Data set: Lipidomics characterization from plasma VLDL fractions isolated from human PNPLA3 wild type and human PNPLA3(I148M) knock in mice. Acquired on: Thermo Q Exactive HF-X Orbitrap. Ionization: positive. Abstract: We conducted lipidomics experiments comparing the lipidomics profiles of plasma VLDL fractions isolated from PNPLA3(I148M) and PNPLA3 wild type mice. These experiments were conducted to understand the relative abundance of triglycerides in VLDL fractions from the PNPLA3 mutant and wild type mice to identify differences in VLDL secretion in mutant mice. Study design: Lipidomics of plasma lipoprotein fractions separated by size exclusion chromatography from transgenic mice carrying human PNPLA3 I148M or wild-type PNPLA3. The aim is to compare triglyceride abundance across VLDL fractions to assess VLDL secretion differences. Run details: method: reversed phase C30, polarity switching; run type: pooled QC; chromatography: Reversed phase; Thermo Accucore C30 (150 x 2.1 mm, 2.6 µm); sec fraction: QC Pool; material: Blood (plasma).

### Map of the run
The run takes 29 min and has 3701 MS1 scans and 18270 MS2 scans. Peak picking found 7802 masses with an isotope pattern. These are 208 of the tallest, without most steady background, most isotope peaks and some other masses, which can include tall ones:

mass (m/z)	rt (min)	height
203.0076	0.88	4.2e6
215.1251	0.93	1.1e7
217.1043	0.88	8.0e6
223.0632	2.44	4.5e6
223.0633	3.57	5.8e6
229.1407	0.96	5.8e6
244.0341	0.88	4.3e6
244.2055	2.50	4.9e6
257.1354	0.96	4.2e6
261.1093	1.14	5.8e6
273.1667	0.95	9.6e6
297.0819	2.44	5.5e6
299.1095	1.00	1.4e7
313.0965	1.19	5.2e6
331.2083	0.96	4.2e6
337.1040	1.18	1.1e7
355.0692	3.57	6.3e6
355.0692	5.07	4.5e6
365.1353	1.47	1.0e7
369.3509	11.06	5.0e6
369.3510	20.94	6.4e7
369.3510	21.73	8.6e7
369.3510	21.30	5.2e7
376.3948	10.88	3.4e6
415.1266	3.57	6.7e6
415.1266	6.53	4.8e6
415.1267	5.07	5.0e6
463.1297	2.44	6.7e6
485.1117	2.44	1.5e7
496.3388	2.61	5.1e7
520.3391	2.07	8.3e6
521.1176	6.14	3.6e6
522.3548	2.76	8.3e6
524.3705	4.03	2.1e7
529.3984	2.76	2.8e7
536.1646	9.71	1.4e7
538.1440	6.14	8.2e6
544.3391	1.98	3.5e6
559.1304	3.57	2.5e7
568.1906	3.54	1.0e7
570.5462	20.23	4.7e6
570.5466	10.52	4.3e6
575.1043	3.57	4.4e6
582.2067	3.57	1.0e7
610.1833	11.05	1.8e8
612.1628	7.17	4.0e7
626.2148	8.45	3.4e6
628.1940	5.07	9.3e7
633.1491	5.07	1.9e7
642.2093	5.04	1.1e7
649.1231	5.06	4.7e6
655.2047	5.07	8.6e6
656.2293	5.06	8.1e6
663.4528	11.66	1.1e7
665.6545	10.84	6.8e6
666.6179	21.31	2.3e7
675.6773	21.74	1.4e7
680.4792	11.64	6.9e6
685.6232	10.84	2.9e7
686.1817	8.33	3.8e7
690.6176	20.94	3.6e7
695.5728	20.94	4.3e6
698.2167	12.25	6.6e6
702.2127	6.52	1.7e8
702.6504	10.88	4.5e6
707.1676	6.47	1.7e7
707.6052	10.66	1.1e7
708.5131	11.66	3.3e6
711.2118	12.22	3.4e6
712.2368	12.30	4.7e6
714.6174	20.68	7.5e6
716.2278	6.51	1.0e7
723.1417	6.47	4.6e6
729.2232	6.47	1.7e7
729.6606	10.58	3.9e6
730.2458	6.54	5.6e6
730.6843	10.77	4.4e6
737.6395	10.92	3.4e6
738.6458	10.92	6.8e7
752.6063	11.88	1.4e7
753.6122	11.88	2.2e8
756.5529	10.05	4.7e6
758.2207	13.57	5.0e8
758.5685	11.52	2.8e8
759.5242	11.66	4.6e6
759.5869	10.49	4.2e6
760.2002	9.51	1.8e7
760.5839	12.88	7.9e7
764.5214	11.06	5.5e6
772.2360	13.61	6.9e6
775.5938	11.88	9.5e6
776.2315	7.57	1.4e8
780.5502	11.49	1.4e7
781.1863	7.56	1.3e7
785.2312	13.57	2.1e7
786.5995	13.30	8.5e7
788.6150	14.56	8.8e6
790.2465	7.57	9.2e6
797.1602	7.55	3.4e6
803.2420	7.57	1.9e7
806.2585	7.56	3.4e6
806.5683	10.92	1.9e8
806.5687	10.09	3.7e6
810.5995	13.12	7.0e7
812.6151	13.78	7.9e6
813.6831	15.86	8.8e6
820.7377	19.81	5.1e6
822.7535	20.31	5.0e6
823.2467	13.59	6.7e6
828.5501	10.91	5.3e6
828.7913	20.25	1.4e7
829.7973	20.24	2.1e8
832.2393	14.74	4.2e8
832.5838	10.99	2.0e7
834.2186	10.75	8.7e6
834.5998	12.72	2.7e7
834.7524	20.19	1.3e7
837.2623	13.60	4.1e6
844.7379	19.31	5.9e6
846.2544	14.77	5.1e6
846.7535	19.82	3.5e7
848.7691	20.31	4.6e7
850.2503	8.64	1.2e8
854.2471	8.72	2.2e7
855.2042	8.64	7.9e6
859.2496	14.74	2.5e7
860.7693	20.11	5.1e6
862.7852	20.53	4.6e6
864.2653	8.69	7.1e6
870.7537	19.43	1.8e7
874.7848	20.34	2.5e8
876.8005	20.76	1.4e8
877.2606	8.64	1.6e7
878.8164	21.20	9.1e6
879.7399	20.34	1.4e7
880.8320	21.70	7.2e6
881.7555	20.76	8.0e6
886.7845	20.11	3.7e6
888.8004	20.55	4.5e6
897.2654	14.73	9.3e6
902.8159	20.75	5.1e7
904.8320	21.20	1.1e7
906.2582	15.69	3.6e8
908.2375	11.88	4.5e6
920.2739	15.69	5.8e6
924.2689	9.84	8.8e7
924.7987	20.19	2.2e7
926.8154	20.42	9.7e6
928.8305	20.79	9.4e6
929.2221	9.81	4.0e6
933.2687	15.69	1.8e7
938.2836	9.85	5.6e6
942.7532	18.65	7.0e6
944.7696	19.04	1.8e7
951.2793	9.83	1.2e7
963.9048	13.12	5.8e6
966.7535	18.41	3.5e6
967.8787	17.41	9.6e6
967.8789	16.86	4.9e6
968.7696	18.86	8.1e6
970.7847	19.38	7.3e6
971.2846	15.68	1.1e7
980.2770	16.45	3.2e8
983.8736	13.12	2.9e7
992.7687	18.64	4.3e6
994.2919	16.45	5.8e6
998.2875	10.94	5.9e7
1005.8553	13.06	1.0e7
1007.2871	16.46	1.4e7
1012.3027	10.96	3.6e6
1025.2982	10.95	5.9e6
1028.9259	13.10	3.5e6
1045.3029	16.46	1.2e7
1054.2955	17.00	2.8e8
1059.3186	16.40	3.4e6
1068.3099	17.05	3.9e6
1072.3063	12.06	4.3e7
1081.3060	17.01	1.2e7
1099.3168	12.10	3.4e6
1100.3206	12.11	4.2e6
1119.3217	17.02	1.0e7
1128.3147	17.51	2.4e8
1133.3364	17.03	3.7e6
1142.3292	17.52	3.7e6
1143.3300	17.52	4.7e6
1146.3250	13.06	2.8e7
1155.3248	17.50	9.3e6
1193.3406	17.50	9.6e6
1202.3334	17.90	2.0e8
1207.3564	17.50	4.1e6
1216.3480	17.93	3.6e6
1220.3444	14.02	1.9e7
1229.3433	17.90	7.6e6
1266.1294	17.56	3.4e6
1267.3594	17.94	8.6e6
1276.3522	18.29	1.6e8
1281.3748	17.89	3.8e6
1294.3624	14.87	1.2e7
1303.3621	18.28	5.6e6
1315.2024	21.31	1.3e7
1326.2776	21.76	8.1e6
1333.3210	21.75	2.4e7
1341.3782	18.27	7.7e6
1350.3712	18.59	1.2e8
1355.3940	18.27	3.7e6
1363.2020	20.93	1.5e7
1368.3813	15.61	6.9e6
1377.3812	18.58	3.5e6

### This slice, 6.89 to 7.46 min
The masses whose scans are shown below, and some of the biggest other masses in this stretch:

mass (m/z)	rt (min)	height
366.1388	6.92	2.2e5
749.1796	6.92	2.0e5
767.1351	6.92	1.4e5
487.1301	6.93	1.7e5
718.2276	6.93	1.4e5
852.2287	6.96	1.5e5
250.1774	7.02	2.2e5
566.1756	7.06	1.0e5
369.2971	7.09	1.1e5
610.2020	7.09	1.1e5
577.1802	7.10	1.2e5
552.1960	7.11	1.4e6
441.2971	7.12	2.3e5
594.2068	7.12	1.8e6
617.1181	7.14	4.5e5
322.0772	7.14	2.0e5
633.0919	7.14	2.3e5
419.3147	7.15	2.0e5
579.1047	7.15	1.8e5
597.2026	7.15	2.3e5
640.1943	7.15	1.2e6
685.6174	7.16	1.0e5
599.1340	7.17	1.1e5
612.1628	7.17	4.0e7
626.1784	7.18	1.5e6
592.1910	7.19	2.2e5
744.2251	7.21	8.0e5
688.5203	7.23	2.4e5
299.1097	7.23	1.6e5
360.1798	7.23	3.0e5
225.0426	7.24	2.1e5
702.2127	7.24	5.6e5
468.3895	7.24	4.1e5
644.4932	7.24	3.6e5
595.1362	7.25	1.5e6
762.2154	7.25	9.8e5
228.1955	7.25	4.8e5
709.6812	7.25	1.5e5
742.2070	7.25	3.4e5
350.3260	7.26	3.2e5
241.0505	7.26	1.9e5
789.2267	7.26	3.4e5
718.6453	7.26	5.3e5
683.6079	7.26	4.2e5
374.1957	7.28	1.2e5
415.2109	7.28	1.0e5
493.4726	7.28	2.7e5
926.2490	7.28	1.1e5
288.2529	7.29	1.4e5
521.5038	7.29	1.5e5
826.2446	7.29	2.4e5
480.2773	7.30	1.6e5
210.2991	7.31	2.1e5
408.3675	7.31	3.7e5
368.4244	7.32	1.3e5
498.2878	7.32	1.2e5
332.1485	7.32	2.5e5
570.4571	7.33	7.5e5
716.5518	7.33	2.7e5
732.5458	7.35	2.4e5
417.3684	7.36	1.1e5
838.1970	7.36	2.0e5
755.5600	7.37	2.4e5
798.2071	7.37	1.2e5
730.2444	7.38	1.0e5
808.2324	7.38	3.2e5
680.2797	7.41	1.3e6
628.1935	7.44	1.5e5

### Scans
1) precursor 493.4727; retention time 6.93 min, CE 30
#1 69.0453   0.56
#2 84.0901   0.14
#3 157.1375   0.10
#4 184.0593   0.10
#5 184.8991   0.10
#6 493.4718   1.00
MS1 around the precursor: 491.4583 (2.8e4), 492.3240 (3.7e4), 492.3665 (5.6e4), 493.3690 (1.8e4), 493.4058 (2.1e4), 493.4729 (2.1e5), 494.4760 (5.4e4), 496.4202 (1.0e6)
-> Candidate ion formulas, none certain: C31H61N2O2+, score 0.26. Fragments with one fitting formula: 69.0453 C3H5N2+.

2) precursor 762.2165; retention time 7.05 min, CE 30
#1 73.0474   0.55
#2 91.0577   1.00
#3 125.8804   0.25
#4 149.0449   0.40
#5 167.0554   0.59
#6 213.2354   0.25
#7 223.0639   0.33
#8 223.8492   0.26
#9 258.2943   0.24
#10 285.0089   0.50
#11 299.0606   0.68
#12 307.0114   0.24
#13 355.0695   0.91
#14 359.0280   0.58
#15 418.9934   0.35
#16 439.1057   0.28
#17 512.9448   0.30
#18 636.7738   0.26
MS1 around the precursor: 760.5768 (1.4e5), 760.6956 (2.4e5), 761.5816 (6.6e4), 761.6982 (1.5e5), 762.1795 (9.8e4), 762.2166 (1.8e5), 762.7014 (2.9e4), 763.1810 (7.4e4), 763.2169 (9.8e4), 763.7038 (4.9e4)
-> Likely siloxane background ion. This scan alone may not settle the call. (p = 0.93)

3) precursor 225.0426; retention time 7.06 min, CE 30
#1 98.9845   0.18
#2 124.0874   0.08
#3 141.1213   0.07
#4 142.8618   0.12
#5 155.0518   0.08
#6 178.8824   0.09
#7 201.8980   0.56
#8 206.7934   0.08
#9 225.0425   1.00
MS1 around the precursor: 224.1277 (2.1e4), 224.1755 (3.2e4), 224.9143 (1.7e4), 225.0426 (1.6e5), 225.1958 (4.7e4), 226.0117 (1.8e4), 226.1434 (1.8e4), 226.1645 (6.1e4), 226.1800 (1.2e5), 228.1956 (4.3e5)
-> Likely inorganic or metal-containing ion. (p = 0.65)

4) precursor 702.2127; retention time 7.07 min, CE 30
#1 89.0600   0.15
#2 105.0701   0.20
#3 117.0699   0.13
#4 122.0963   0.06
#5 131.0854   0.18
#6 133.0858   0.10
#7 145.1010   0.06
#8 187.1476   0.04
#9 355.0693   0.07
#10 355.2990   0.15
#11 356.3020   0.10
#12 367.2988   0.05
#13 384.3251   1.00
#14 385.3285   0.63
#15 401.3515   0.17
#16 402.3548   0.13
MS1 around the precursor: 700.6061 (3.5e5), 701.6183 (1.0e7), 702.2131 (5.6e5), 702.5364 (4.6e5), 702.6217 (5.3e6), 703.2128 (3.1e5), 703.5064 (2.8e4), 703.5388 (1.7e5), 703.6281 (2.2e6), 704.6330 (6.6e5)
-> Fragments with one fitting formula: 145.1010 C11H13+, 133.0858 C6H13O3+, 131.0854 C10H11+, 122.0963 C8H12N+, 117.0699 C9H9+, 105.0701 C8H9+, 89.0600 C4H9O2+. Often a marker: 89.0600 (polyethylene glycol unit); isomers are possible. The spectrum may be mixed.

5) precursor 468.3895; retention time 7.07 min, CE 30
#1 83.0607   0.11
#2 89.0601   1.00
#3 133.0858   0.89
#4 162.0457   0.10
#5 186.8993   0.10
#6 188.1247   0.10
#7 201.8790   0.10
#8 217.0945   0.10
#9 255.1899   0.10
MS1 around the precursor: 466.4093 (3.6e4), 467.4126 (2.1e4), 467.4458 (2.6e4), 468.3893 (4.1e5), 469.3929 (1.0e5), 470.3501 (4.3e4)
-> Ion C24H54NO7+, likely [M+NH4]+ of C24H50O7; structure open. This scan alone may not settle the call. (p = 0.72).
Ranked candidates for C24H50O7 [M+NH4]+: 0.37 Hexaethylene glycol monododecyl ether, CCCCCCCCCCCCOCCOCCOCCOCCOCCOCCO; 0.63 something else

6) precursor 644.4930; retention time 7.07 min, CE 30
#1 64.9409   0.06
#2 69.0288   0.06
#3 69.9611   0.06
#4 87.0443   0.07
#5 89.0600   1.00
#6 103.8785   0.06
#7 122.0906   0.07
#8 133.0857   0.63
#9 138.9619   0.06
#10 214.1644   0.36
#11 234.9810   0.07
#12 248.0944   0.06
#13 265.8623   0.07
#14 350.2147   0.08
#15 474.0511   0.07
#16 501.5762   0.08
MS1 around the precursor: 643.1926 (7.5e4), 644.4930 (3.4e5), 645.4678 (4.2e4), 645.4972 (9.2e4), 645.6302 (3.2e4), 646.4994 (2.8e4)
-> Likely CCCCCCCCCCCCOCCOCCOCCOCCOCCOCCOCCOCCOCCOCCO or a close isomer (C32H66O11, [M+NH4]+). (p = 0.72). Likely class: Organooxygen compounds.
Fragment ions: 87.0443: C4H7O2+; 89.0600: C4H9O2+; 133.0857: C6H13O3+

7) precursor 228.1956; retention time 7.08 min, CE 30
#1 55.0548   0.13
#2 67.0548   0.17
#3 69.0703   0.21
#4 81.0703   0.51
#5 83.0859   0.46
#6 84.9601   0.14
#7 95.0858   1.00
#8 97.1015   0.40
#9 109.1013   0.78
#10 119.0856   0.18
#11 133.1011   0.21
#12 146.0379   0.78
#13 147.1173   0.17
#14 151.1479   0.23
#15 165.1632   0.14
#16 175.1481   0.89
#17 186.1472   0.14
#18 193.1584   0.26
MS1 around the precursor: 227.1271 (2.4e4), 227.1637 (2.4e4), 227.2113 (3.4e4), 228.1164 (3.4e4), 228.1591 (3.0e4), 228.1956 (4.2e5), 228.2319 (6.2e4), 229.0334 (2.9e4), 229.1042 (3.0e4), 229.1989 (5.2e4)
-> Ion formula C13H26NO2+; adduct and structure open. (p = 1.00).
Fragment ions: 55.0548: C4H7+; 67.0548: C5H7+; 69.0703: C5H9+; 81.0703: C6H9+; 83.0859: C6H11+; 95.0858: C7H11+; 97.1015: C7H13+; 109.1013: C8H13+; 119.0856: C9H11+; 133.1011: C10H13+; 147.1173: C11H15+; 151.1479: C11H19+ (loss of C2H7NO2); 165.1632: C12H21+ (loss of CH5NO2); 175.1481: C13H19+ (loss of 2 H2O + NH3); 193.1584: C13H21O+ (loss of H2O + NH3)

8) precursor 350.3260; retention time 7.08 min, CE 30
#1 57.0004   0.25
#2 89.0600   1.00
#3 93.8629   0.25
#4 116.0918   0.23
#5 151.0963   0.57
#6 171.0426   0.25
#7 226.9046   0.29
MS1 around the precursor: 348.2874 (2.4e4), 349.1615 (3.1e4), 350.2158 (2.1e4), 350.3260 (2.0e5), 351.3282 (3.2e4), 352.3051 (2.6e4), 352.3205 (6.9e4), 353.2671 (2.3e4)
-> [M+NH4]+ of C19H40O4; a weak lead is 2-[2-(2-tridecoxyethoxy)ethoxy]ethanol, CCCCCCCCCCCCCOCCOCCOCCO or something close to it. (p = 0.60).
Fragment ions: 151.0963: C6H15O4+

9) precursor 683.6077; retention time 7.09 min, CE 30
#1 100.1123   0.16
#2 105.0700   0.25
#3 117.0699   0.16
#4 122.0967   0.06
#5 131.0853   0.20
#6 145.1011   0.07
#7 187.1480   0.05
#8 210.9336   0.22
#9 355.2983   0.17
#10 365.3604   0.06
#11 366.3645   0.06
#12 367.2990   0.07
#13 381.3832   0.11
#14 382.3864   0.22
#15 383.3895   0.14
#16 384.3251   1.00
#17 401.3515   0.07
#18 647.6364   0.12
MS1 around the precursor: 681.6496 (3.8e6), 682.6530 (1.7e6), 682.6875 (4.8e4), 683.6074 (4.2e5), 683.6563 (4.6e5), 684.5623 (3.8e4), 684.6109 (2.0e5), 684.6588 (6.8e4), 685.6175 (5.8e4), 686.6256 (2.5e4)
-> Fragments with one fitting formula: 145.1011 C11H13+, 131.0853 C10H11+, 122.0967 C8H12N+, 117.0699 C9H9+, 105.0700 C8H9+, 100.1123 C6H14N+. The spectrum may be mixed.

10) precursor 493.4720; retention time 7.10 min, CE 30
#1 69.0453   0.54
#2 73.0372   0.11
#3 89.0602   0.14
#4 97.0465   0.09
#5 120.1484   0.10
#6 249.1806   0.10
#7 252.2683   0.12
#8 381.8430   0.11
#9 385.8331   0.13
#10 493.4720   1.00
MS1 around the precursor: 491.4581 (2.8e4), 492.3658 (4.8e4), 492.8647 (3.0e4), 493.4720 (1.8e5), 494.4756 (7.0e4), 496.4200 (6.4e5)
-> Candidate ion formulas, none certain: C31H61N2O2+, score 0.57. Under C31H61N2O2+: fragment formulas: 252.2683 C17H34N+, 69.0453 C3H5N2+.

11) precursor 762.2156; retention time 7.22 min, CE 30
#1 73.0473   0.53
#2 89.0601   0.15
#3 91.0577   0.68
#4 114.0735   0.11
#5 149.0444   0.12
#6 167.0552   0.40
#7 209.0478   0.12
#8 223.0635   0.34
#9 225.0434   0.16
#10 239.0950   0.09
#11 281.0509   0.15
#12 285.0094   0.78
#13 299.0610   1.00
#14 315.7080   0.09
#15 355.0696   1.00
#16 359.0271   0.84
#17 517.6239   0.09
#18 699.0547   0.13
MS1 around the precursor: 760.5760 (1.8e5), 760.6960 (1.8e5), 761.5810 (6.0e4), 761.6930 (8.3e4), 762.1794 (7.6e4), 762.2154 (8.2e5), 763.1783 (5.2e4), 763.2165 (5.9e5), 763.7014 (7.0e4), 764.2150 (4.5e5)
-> Fragments with one fitting formula: 149.0444 C5H9O5+, 89.0601 C4H9O2+.

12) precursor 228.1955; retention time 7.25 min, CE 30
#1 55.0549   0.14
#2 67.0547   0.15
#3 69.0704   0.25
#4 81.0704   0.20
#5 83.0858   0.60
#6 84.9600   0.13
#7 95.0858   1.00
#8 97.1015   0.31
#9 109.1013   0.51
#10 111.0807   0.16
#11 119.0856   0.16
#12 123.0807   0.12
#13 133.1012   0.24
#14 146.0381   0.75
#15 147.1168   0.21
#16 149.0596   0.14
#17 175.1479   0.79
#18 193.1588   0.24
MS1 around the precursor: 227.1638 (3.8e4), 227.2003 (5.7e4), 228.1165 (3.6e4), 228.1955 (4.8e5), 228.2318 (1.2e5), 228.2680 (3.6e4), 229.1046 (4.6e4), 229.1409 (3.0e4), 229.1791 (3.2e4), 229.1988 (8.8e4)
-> Ion formula C13H26NO2+; adduct and structure open. (p = 1.00).
Fragment ions: 55.0549: C4H7+; 67.0547: C5H7+; 69.0704: C5H9+; 81.0704: C6H9+; 83.0858: C6H11+; 95.0858: C7H11+; 97.1015: C7H13+; 109.1013: C8H13+; 111.0807: C7H11O+; 119.0856: C9H11+; 123.0807: C8H11O+; 133.1012: C10H13+; 147.1168: C11H15+; 175.1479: C13H19+ (loss of 2 H2O + NH3); 193.1588: C13H21O+ (loss of H2O + NH3)

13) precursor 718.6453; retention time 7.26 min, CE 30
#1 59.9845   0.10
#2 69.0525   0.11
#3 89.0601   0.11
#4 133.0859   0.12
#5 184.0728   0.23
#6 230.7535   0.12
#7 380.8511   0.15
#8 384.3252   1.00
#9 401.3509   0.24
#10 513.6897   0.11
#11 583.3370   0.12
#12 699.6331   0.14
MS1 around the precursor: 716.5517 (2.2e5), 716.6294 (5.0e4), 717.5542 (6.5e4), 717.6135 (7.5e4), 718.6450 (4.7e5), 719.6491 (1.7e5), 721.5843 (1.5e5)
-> Fragments with one fitting formula: 133.0859 C6H13O3+, 89.0601 C4H9O2+.

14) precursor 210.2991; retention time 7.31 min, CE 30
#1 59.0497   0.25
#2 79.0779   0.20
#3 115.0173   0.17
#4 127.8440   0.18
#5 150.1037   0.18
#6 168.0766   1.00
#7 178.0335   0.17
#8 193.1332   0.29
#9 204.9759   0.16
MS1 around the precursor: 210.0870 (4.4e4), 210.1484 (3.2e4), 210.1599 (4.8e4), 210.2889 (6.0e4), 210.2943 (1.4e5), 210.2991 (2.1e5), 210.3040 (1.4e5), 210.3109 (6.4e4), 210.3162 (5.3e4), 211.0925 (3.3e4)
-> No annotation. The spectrum may be mixed.

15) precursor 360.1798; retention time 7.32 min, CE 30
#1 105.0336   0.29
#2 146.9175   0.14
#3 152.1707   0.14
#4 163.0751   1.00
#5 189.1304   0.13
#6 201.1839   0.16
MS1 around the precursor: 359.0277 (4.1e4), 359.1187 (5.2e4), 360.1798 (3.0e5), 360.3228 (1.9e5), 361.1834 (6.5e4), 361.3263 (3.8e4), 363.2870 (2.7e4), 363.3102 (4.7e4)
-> Tentatively Di(propylene glycol) dibenzoate, CC(COCC(C)OC(=O)c1ccccc1)OC(=O)c1ccccc1 (C20H22O5, [M+NH4]+). (p = 0.51).
Ranked candidates for C20H22O5 [M+NH4]+: 0.51 Di(propylene glycol) dibenzoate, CC(COCC(C)OC(=O)c1ccccc1)OC(=O)c1ccccc1; 0.03 2-(2-benzoyloxypropoxy)propyl benzoate, CC(COC(=O)c1ccccc1)OCC(C)OC(=O)c1ccccc1; 0.46 something else
Fragment ions: 105.0336: C7H5O+; 163.0751: C10H11O2+

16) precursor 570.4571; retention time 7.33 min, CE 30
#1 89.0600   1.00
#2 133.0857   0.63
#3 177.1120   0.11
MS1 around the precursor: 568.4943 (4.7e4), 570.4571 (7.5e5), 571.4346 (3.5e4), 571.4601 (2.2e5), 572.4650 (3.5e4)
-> Ion C29H64NO9+, likely [M+NH4]+ of C29H60O9; structure open. (p = 0.93).
Ranked candidates for C29H60O9 [M+NH4]+: 0.26 CCCCCCCCCCCC(C)OCCOCCOCCOCCOCCOCCOCCOCCO; 0.14 CCCCCCCCCCCCCOCCOCCOCCOCCOCCOCCOCCOCCO; 0.04 CCCCCCCCCCC(CC)OCCOCCOCCOCCOCCOCCOCCOCCO (in silico); 0.03 CCCCCCC(CCCCCC)OCCOCCOCCOCCOCCOCCOCCOCCO (in silico); 0.53 something else
Fragment ions: 89.0600: C4H9O2+; 133.0857: C6H13O3+; 177.1120: C8H17O4+

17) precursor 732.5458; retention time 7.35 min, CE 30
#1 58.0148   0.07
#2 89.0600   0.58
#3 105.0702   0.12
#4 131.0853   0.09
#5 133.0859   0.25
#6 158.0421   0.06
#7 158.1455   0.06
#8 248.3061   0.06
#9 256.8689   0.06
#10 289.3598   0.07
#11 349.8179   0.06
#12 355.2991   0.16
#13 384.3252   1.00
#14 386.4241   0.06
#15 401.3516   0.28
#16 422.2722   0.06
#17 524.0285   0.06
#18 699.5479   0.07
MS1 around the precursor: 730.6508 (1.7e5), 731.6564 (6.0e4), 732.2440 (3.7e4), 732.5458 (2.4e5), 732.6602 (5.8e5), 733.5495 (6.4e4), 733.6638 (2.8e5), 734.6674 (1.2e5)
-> Ion formula probably C36H78NO13+. The call may need more than this one scan. (p = 0.73) The spectrum may be mixed.
Fragment ions: 89.0600: C4H9O2+; 105.0702: C8H9+; 131.0853: C10H11+; 133.0859: C6H13O3+; 355.2991: C25H39O+

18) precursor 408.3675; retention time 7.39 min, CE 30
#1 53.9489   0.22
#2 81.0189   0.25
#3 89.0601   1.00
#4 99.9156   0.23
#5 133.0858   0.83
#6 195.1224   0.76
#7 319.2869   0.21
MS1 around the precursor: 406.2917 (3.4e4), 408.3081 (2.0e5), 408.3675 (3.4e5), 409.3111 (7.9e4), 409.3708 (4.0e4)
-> [M+NH4]+ of C22H46O5; a weak lead is 2-[2-[2-(2-tetradecoxyethoxy)ethoxy]ethoxy]ethanol, CCCCCCCCCCCCCCOCCOCCOCCOCCO or something close to it. (p = 0.51). Likely class: Organooxygen compounds.
Ranked candidates for C22H46O5 [M+NH4]+: 0.36 2-[2-[2-(2-tetradecoxyethoxy)ethoxy]ethoxy]ethanol, CCCCCCCCCCCCCCOCCOCCOCCOCCO; 0.64 something else
Fragment ions: 195.1224: C8H19O5+

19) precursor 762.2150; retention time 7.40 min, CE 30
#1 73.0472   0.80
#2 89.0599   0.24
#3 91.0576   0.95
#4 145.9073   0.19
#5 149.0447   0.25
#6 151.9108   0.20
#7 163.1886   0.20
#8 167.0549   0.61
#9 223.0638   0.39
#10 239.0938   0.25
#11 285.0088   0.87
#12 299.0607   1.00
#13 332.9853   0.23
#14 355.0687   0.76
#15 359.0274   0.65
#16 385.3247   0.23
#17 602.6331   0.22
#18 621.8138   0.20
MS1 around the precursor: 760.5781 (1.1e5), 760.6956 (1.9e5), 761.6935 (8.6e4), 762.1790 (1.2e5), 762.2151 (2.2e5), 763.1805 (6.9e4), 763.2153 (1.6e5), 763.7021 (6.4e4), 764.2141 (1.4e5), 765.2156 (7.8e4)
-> Likely siloxane background ion. (p = 0.95)

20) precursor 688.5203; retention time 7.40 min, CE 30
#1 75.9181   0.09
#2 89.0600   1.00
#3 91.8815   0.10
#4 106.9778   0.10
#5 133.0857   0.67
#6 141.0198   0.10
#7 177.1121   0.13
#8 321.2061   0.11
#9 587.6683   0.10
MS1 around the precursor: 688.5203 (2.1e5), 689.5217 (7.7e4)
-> [M+NH4]+ of C34H70O12; a weak lead is CCCCCCCCCCCCOCCOCCOCCOCCOCCOCCOCCOCCOCCOCCOCCO or something close to it. (p = 0.52). Likely class: Organooxygen compounds.
Ranked candidates for C34H70O12 [M+NH4]+: 0.39 CCCCCCCCCCCCOCCOCCOCCOCCOCCOCCOCCOCCOCCOCCOCCO; 0.61 something else
Fragment ions: 89.0600: C4H9O2+; 133.0857: C6H13O3+; 177.1121: C8H17O4+; 321.2061: C19H29O4+

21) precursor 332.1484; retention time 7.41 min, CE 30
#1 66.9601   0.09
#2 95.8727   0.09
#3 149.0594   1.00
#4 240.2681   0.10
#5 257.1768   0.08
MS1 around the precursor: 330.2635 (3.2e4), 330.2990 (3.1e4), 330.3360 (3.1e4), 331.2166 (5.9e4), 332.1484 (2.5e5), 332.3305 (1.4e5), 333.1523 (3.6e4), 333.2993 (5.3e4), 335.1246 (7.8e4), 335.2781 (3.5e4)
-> Ion formula probably C18H22NO5+. (p = 0.72).
Fragment ions: 149.0594: C9H9O2+

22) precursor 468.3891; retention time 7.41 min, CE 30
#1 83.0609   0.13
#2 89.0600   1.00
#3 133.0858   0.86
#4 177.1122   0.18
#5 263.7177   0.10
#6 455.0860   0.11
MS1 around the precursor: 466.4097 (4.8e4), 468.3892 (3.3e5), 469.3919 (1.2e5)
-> Ion C24H54NO7+, likely [M+NH4]+ of C24H50O7; structure open. (p = 0.75). Likely class: Organooxygen compounds.
Ranked candidates for C24H50O7 [M+NH4]+: 0.31 Hexaethylene glycol monododecyl ether, CCCCCCCCCCCCOCCOCCOCCOCCOCCOCCO; 0.69 something else

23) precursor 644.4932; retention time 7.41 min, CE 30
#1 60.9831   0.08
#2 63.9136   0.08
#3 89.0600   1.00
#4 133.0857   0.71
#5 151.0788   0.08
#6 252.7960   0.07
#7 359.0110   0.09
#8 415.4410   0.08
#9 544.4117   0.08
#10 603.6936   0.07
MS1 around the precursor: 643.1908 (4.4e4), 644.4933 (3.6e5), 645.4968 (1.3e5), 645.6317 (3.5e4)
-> [M+NH4]+ of C32H66O11; a weak lead is CCCCCCCCCCCCOCCOCCOCCOCCOCCOCCOCCOCCOCCOCCO or something close to it. (p = 0.60). Likely class: Organooxygen compounds.
Fragment ions: 89.0600: C4H9O2+; 133.0857: C6H13O3+

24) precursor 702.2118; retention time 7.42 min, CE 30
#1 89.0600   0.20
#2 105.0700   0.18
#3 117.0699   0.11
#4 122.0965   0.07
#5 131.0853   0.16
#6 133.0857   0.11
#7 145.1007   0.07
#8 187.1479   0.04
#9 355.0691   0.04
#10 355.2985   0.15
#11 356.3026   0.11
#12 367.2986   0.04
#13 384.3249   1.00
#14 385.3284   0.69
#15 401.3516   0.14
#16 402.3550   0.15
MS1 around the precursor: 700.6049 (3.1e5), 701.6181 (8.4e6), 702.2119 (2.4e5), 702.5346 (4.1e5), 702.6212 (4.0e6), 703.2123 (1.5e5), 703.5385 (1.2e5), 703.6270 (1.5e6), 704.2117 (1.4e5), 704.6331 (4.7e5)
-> Fragments with one fitting formula: 133.0857 C6H13O3+, 131.0853 C10H11+, 122.0965 C8H12N+, 117.0699 C9H9+, 105.0700 C8H9+, 89.0600 C4H9O2+. Often a marker: 89.0600 (polyethylene glycol unit); isomers are possible. The spectrum may be mixed.

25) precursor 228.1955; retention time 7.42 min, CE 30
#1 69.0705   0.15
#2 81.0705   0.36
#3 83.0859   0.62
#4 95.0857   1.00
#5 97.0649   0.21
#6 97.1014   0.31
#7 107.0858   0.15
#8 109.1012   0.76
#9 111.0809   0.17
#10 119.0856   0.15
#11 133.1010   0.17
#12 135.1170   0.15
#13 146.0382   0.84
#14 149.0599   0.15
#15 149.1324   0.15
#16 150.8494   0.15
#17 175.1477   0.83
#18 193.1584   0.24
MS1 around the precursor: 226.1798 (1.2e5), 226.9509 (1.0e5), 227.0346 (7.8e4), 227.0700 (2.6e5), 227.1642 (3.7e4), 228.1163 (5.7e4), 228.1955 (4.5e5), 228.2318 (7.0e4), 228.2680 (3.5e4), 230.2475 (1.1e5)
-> Ion formula C13H26NO2+; adduct and structure open. (p = 1.00).
Fragment ions: 69.0705: C5H9+; 81.0705: C6H9+; 83.0859: C6H11+; 95.0857: C7H11+; 97.0649: C6H9O+; 97.1014: C7H13+; 107.0858: C8H11+; 109.1012: C8H13+; 111.0809: C7H11O+; 119.0856: C9H11+; 133.1010: C10H13+; 135.1170: C10H15+; 149.1324: C11H17+; 175.1477: C13H19+ (loss of 2 H2O + NH3); 193.1584: C13H21O+ (loss of H2O + NH3)

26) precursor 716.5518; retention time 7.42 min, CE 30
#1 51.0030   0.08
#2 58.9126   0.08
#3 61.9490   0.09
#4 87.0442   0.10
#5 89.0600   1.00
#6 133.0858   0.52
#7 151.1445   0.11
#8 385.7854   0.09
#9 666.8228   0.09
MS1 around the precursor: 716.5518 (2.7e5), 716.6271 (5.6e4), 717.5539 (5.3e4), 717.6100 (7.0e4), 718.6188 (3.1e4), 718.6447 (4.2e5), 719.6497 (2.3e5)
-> [M+NH4]+ of C36H74O12; a weak lead is CCCCCCCCCCCCCCOCCOCCOCCOCCOCCOCCOCCOCCOCCOCCOCCO or something close to it. (p = 0.51). Likely class: Organooxygen compounds.
Ranked candidates for C36H74O12 [M+NH4]+: 0.35 CCCCCCCCCCCCCCOCCOCCOCCOCCOCCOCCOCCOCCOCCOCCOCCO; 0.65 something else
Fragment ions: 87.0442: C4H7O2+; 89.0600: C4H9O2+; 133.0858: C6H13O3+

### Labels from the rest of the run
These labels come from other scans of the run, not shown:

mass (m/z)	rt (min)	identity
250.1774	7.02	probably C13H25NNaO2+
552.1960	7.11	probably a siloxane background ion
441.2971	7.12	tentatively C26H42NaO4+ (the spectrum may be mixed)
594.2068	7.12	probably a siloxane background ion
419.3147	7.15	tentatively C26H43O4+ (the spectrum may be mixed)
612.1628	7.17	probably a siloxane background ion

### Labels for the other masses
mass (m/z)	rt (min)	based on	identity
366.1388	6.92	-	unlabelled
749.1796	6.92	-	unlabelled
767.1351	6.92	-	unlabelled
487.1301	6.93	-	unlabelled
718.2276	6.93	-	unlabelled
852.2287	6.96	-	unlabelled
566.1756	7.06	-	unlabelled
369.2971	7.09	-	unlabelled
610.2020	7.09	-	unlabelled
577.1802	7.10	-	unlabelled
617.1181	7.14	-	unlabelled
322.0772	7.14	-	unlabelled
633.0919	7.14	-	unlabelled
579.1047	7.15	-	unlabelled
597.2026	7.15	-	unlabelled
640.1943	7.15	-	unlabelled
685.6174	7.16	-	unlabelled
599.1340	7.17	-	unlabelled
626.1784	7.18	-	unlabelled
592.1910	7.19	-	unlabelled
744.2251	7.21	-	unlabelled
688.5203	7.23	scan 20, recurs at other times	tentatively CCCCCCCCCCCCOCCOCCOCCOCCOCCOCCOCCOCCOCCOCCOCCO or an isomer, C34H70O12 [M+NH4]+, usually a lab contaminant (perhaps background, or a peak's tail)
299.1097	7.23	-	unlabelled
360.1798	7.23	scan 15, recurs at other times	tentatively Di(propylene glycol) dibenzoate, C20H22O5 [M+NH4]+, usually a lab contaminant (perhaps background, or a peak's tail)
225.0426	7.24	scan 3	probably an inorganic or metal-containing ion
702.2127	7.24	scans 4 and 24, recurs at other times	unlabelled (perhaps background, or a peak's tail)
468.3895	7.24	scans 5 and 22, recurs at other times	probably C24H50O7 [M+NH4]+ (perhaps background, or a peak's tail)
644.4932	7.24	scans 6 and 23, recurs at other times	likely CCCCCCCCCCCCOCCOCCOCCOCCOCCOCCOCCOCCOCCOCCO or an isomer, C32H66O11 [M+NH4]+, usually a lab contaminant (perhaps background, or a peak's tail)
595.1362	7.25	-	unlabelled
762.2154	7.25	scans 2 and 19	probably a siloxane background ion
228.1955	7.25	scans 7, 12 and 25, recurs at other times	C13H26NO2+ (perhaps background, or a peak's tail)
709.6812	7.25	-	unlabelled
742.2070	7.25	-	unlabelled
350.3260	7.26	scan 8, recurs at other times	tentatively 2-[2-(2-tridecoxyethoxy)ethoxy]ethanol or an isomer, C19H40O4 [M+NH4]+, usually a lab contaminant (perhaps background, or a peak's tail)
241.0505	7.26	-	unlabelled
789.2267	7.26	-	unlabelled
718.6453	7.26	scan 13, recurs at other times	unlabelled (perhaps background, or a peak's tail)
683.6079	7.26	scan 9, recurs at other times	unlabelled (perhaps background, or a peak's tail)
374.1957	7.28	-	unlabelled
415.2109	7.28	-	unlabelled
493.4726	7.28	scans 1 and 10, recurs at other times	unlabelled (perhaps background, or a peak's tail)
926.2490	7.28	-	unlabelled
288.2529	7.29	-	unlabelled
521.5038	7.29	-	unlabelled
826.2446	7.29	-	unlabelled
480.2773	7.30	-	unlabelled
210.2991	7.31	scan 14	unlabelled
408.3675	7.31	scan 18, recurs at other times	tentatively 2-[2-[2-(2-tetradecoxyethoxy)ethoxy]ethoxy]ethanol or an isomer, C22H46O5 [M+NH4]+, usually a lab contaminant (perhaps background, or a peak's tail)
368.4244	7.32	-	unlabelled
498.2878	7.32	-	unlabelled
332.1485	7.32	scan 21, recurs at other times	tentatively C18H22NO5+ (perhaps background, or a peak's tail)
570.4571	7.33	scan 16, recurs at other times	probably C29H60O9 [M+NH4]+ (perhaps background, or a peak's tail)
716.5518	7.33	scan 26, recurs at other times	tentatively CCCCCCCCCCCCCCOCCOCCOCCOCCOCCOCCOCCOCCOCCOCCOCCO or an isomer, C36H74O12 [M+NH4]+, usually a lab contaminant (perhaps background, or a peak's tail)
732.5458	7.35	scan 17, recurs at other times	tentatively C36H78NO13+ (the spectrum may be mixed) (perhaps background, or a peak's tail)
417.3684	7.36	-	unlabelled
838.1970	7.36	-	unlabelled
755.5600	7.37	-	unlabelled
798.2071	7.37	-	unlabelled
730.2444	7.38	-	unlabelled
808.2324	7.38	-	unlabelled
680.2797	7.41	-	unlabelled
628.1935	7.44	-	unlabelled